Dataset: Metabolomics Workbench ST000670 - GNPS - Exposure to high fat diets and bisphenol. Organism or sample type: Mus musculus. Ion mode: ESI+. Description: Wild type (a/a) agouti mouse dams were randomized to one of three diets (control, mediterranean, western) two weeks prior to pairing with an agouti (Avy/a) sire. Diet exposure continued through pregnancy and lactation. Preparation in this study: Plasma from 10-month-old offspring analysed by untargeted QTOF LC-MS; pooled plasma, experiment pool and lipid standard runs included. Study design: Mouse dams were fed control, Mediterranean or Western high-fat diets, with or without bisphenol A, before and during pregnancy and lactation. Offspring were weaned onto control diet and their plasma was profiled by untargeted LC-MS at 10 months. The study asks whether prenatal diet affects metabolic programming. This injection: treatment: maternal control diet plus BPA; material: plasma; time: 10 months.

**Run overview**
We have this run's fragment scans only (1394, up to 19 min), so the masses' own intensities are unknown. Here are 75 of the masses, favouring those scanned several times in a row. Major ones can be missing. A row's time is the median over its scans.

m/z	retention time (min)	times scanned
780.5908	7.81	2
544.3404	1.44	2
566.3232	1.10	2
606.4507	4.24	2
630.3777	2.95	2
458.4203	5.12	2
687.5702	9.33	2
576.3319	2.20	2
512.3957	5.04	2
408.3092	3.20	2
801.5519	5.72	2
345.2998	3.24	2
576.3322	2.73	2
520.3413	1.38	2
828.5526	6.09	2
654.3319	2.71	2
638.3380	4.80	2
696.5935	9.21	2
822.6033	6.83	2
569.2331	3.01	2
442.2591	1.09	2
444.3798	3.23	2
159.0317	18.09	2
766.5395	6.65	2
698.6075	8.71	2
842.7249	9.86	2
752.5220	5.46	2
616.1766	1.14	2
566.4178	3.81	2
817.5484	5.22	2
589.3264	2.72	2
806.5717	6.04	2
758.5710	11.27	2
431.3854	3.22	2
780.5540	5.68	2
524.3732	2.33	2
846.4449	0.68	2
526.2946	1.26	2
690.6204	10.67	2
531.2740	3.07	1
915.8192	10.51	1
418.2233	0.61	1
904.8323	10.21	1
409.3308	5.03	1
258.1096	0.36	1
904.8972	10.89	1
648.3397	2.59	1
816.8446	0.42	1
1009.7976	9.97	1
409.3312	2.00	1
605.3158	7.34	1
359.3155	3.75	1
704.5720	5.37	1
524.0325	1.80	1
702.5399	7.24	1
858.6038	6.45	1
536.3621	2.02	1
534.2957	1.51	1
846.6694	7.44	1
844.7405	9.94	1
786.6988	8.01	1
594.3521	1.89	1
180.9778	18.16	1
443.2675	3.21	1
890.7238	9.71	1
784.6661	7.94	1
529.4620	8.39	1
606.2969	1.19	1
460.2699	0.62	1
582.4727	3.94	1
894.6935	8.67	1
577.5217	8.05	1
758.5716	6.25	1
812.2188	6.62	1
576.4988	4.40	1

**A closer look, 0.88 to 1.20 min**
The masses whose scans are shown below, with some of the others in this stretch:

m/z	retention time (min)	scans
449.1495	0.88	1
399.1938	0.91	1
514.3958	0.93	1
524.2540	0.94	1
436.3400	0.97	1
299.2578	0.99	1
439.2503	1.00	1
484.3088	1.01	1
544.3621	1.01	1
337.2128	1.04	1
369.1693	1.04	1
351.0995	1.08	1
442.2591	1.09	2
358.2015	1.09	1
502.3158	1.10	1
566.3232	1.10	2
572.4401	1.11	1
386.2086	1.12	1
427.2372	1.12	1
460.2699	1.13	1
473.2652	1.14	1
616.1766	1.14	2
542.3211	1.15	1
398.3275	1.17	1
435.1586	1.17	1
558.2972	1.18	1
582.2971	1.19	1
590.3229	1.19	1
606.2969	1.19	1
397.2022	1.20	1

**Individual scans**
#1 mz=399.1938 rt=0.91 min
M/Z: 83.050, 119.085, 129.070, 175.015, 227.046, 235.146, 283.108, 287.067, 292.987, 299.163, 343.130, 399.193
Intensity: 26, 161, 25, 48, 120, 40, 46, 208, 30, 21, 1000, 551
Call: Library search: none. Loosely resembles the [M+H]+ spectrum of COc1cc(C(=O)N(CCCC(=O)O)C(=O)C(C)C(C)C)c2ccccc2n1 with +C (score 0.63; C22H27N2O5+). Formula candidates: C20H32O6P+ 0.31. Mass differences fit C4H8 to 343.130.

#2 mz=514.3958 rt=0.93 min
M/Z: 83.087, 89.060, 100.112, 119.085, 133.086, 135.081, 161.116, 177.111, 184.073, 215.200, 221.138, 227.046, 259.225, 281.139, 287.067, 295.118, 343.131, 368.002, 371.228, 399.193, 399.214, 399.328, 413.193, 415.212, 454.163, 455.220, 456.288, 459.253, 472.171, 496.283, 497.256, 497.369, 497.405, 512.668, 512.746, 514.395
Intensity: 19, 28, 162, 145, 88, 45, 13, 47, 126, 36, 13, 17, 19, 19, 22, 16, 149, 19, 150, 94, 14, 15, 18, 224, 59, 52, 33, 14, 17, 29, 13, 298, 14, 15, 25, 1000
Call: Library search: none. No confident formula. Mass differences fit NH3 to 497.369. Small ions: 119.085 C9H11+, 100.112 C6H14N+, 89.060 C4H9O2+.

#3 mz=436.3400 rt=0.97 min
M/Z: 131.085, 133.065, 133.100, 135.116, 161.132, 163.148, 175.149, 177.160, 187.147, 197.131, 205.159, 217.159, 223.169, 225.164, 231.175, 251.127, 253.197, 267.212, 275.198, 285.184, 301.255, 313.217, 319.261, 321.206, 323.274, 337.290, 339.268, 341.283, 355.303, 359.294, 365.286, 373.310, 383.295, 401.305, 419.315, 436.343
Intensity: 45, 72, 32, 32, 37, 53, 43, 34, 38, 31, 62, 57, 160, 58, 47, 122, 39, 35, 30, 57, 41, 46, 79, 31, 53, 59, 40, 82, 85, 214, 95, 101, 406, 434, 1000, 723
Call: Ion formula probably C26H46NO4+. A better scan would help confirm this.
Assigned peaks: 436.343: precursor | 419.315: C26H43O4+ (NH3 lost) | 401.305: C26H41O3+ (H2O + NH3 lost) | 383.295: C26H39O2+ (2 H2O + NH3 lost) | 373.310: C25H41O2+ (CH5NO2 lost) | 365.286: C26H37O+ | 359.294: C24H39O2+ (C2H7NO2 lost) | 341.283: C24H37O+ | 337.290: C25H37+ | 323.274: C24H35+ | 251.127: C14H19O4+ | 231.175: C16H23O+ | 225.164: C17H21+ | 223.169: C14H23O2+ | 217.159: C15H21O+ | 205.159: C14H21O+ | 175.149: C13H19+ | 163.148: C12H19+ | 133.065: C9H9O+ | 131.085: C10H11+

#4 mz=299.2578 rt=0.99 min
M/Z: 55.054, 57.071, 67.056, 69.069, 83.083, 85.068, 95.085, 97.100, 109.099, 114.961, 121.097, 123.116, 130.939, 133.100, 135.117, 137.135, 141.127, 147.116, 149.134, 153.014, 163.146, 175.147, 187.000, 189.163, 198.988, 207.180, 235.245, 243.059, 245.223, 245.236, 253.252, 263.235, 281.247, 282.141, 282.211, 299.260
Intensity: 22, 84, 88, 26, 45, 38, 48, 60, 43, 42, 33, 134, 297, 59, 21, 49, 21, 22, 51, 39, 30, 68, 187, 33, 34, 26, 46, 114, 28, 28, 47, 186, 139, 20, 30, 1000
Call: Ion formula C18H35O3+; adduct and structure open. A better scan would help confirm this.

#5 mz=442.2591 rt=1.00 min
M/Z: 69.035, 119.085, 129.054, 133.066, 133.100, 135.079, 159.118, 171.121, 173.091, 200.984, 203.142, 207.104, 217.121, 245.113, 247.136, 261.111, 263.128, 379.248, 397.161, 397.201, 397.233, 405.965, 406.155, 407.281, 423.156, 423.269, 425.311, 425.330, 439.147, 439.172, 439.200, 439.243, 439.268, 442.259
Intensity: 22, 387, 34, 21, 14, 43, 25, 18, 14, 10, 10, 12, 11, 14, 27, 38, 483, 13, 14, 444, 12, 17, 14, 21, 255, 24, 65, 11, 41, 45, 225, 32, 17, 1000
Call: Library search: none. Formula candidates: C26H36NO5+ 0.48. Mass differences fit C2H7N to 397.201.

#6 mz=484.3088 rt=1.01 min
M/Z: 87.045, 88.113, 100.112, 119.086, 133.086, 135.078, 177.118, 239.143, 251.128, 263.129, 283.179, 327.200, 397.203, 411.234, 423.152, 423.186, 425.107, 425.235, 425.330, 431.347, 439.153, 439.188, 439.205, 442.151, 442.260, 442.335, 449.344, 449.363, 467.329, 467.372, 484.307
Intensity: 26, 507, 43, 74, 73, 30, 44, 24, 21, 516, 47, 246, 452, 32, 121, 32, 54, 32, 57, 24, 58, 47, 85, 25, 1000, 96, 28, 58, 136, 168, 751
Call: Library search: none. Formula candidates: C26H46NO5S+ 0.28; C29H42NO5+ 0.20. Mass differences fit C3H6 to 442.260. Small ions: 119.086 C9H11+, 88.113 C5H14N+.

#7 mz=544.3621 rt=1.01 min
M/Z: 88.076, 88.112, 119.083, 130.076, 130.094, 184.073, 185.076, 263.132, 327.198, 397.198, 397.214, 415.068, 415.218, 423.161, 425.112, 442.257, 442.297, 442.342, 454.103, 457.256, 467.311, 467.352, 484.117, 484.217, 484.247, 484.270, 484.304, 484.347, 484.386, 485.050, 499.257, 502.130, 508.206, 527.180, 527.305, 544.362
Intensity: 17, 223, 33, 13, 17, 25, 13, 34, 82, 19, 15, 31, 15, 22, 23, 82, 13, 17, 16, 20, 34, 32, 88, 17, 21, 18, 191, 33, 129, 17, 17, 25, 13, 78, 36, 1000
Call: Ion formula probably C30H51NNaO6+.
Assigned peaks: 544.362: precursor | 484.304: C27H43NNaO5+ (C3H8O lost) | 467.352: C29H48NaO3+ (CH3NO3 lost) | 467.311: C28H44NaO4+ (C2H7NO2 lost) | 457.256: C25H38NaO6+ (C5H13N lost) | 442.297: C27H40NO4+ | 442.257: C24H37NNaO5+ | 263.132: C18H17NO+• | 88.112: C5H14N+ | 88.076: C4H10NO+

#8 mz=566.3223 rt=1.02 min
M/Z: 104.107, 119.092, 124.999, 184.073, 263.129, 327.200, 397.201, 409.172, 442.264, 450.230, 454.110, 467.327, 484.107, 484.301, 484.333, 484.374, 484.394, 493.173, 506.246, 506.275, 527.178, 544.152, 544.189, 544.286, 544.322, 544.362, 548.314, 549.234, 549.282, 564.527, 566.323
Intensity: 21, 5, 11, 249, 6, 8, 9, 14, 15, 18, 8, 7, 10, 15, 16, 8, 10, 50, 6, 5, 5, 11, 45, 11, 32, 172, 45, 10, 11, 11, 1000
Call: Ion formula C28H50NNaO7P+; adduct and structure open. A better scan would help confirm this.

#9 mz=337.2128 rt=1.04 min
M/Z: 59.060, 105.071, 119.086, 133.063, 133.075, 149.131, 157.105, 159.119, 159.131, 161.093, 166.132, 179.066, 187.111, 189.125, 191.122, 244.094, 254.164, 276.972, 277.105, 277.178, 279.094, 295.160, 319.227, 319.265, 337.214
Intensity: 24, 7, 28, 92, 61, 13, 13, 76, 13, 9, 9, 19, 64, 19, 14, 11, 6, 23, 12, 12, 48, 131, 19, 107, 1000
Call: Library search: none. No confident formula. Small ions: 119.086 C9H11+, 59.060 C2H7N2+.

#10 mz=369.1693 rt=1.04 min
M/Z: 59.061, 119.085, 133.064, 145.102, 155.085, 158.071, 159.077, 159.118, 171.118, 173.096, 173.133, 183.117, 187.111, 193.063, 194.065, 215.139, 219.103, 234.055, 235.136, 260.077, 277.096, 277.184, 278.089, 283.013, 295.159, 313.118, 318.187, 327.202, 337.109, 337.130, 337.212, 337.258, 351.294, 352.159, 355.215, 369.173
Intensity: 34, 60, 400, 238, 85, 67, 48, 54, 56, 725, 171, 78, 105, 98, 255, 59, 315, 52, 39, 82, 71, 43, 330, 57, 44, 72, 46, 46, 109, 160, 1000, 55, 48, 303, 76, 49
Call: Ion formula probably C20H26NaO5+. A better scan would help confirm this.

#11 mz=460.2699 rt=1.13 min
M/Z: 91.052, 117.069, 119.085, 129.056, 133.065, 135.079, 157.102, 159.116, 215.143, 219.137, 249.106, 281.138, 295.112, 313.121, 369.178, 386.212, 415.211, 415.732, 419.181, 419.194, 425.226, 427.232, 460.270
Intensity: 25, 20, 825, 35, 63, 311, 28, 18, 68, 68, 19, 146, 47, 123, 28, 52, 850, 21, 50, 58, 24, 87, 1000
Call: Ion formula probably C26H38NO6+.
Assigned peaks: 460.270: precursor | 415.211: C24H31O6+ (C2H7N lost) | 281.138: C15H21O5+ | 219.137: C14H19O2+ | 215.143: C15H19O+ | 135.079: C9H11O+ | 133.065: C9H9O+ | 129.056: C6H9O3+ | 119.085: C9H11+

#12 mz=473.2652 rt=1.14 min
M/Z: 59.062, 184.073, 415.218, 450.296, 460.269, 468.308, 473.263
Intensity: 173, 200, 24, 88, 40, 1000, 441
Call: Ion formula probably C22H43NaO7P+. This ion alone may not settle the call. Much of the strong signal is not assigned to this ion.

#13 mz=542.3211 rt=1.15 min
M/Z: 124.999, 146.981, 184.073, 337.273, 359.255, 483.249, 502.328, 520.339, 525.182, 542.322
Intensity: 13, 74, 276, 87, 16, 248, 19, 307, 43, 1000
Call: Ion formula C26H50NNaO7P+; adduct and structure open.
Assigned peaks: 542.322: precursor | 483.249: C23H41NaO7P+ (C3H9N lost) | 359.255: C21H36NaO3+ | 146.981: C2H5NaO4P+

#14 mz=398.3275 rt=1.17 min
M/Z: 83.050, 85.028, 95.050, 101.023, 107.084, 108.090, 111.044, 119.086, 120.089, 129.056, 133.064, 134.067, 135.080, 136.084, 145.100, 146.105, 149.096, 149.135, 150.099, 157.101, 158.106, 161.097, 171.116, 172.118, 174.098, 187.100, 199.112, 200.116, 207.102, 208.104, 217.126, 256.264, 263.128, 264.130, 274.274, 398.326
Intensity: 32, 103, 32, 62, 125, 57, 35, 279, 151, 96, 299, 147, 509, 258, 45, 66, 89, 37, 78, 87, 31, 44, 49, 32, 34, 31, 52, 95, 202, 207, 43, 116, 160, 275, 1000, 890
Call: Ion formula C23H44NO4+; adduct and structure open.
Assigned peaks: 398.326: precursor | 274.274: C16H36NO2+ | 256.264: C16H34NO+ | 207.102: C12H15O3+ | 199.112: C14H15O+ | 171.116: C13H15+ | 161.097: C11H13O+ | 157.101: C12H13+ | 149.096: C10H13O+ | 135.080: C9H11O+ | 133.064: C9H9O+ | 119.086: C9H11+ | 101.023: C4H5O3+ | 85.028: C4H5O2+

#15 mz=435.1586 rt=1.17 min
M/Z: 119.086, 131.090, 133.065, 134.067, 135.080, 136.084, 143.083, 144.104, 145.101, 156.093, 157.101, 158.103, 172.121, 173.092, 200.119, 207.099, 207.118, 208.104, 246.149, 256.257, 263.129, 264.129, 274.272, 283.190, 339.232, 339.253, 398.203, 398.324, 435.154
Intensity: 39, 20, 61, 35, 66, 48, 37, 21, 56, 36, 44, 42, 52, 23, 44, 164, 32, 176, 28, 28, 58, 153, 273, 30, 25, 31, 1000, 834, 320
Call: Ion formula probably C22H28O7P+. Possibly formed in the source. Much of the strong signal is not assigned to this ion.

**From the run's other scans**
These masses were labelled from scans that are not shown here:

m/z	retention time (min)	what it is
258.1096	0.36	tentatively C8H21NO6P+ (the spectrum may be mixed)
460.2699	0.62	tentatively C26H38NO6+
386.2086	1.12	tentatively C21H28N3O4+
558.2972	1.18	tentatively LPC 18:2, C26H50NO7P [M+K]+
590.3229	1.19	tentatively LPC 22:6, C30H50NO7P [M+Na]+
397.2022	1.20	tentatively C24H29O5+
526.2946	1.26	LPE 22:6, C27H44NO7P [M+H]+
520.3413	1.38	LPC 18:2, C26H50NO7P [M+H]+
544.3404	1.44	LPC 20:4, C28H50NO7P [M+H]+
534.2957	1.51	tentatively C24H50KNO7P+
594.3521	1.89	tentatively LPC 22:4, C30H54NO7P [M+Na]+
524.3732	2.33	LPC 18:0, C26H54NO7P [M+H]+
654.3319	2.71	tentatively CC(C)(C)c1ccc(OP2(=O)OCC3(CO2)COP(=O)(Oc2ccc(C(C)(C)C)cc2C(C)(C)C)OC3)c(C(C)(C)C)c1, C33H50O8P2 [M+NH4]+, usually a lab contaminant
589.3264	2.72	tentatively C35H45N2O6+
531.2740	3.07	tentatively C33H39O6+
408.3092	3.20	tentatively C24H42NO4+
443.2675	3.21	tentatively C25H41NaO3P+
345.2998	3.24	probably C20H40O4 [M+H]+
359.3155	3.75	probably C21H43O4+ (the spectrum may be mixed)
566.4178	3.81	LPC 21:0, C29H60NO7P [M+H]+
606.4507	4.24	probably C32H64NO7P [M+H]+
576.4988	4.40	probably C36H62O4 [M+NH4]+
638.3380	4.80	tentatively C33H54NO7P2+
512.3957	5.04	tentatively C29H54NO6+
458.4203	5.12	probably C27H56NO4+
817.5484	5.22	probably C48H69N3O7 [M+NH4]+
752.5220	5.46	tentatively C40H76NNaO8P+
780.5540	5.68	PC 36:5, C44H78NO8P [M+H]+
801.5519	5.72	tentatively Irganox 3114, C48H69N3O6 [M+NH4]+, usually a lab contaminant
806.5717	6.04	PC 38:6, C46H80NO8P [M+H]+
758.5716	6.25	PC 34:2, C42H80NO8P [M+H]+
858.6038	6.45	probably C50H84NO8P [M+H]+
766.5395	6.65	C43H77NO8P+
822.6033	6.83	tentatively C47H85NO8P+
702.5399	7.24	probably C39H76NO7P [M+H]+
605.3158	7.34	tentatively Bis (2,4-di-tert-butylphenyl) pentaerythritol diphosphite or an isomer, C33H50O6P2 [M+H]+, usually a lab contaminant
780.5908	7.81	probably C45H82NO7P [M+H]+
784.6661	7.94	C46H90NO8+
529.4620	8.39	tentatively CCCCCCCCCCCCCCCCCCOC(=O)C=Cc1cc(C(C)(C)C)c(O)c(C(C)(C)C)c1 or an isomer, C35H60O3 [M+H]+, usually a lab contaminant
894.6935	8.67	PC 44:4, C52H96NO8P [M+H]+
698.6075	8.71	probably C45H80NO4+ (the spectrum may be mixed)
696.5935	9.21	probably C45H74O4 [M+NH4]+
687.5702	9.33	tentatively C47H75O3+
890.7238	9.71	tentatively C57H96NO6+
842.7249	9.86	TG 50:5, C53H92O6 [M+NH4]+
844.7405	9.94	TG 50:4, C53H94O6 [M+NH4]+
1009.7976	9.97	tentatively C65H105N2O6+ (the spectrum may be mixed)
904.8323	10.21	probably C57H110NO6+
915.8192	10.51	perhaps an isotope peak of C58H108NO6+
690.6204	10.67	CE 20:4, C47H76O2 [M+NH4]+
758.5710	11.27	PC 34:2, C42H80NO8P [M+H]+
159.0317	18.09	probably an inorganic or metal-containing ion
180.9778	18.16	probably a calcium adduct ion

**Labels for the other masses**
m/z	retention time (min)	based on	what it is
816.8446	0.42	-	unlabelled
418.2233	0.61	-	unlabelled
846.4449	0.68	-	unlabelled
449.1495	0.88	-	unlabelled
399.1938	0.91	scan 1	unlabelled
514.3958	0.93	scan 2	unlabelled
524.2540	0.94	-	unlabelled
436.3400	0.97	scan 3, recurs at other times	tentatively C26H46NO4+ (perhaps background, or a peak's tail)
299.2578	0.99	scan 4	probably C18H35O3+
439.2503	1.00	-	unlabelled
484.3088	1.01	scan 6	unlabelled
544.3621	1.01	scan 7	tentatively C30H51NNaO6+
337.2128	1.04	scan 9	unlabelled
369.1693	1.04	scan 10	tentatively C20H26NaO5+
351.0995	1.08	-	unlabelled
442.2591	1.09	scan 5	unlabelled
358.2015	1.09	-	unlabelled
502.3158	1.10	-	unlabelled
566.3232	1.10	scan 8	probably C28H50NNaO7P+
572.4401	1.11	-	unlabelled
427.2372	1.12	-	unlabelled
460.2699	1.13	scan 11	tentatively C26H38NO6+
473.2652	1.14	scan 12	tentatively C22H43NaO7P+ (the spectrum may be mixed)
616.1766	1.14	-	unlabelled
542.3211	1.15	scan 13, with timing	probably [M+Na]+ of the molecule that gives 558.2972 (tentatively LPC 18:2)
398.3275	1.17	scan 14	C23H44NO4+
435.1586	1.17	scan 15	tentatively C22H28O7P+ (the spectrum may be mixed)
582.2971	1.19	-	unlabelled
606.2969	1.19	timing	probably [M+K]+ of the molecule that gives 590.3229 (tentatively LPC 22:6)
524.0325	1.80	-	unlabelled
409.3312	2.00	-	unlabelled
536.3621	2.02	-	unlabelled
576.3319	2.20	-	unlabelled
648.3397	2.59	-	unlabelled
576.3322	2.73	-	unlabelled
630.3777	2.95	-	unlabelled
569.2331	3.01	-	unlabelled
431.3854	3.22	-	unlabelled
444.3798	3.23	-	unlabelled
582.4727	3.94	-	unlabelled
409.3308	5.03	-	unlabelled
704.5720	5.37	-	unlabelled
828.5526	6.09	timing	probably [M+Na]+ of the molecule that gives 806.5717 (PC 38:6)
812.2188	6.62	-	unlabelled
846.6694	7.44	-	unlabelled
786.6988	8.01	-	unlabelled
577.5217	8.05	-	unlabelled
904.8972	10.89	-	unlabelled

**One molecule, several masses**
- At 1.18 min, 2 masses probably come from one molecule, tentatively LPC 18:2 (C26H50NO7P): 558.2972 [M+K]+ and 542.3211 [M+Na]+.
- At 1.19 min, 2 masses probably come from one molecule, tentatively LPC 22:6 (C30H50NO7P): 590.3229 [M+Na]+ and 606.2969 [M+K]+.
- At 6.04 min, 2 masses probably come from one molecule, PC 38:6 (C46H80NO8P): 806.5717 [M+H]+ and 828.5526 [M+Na]+.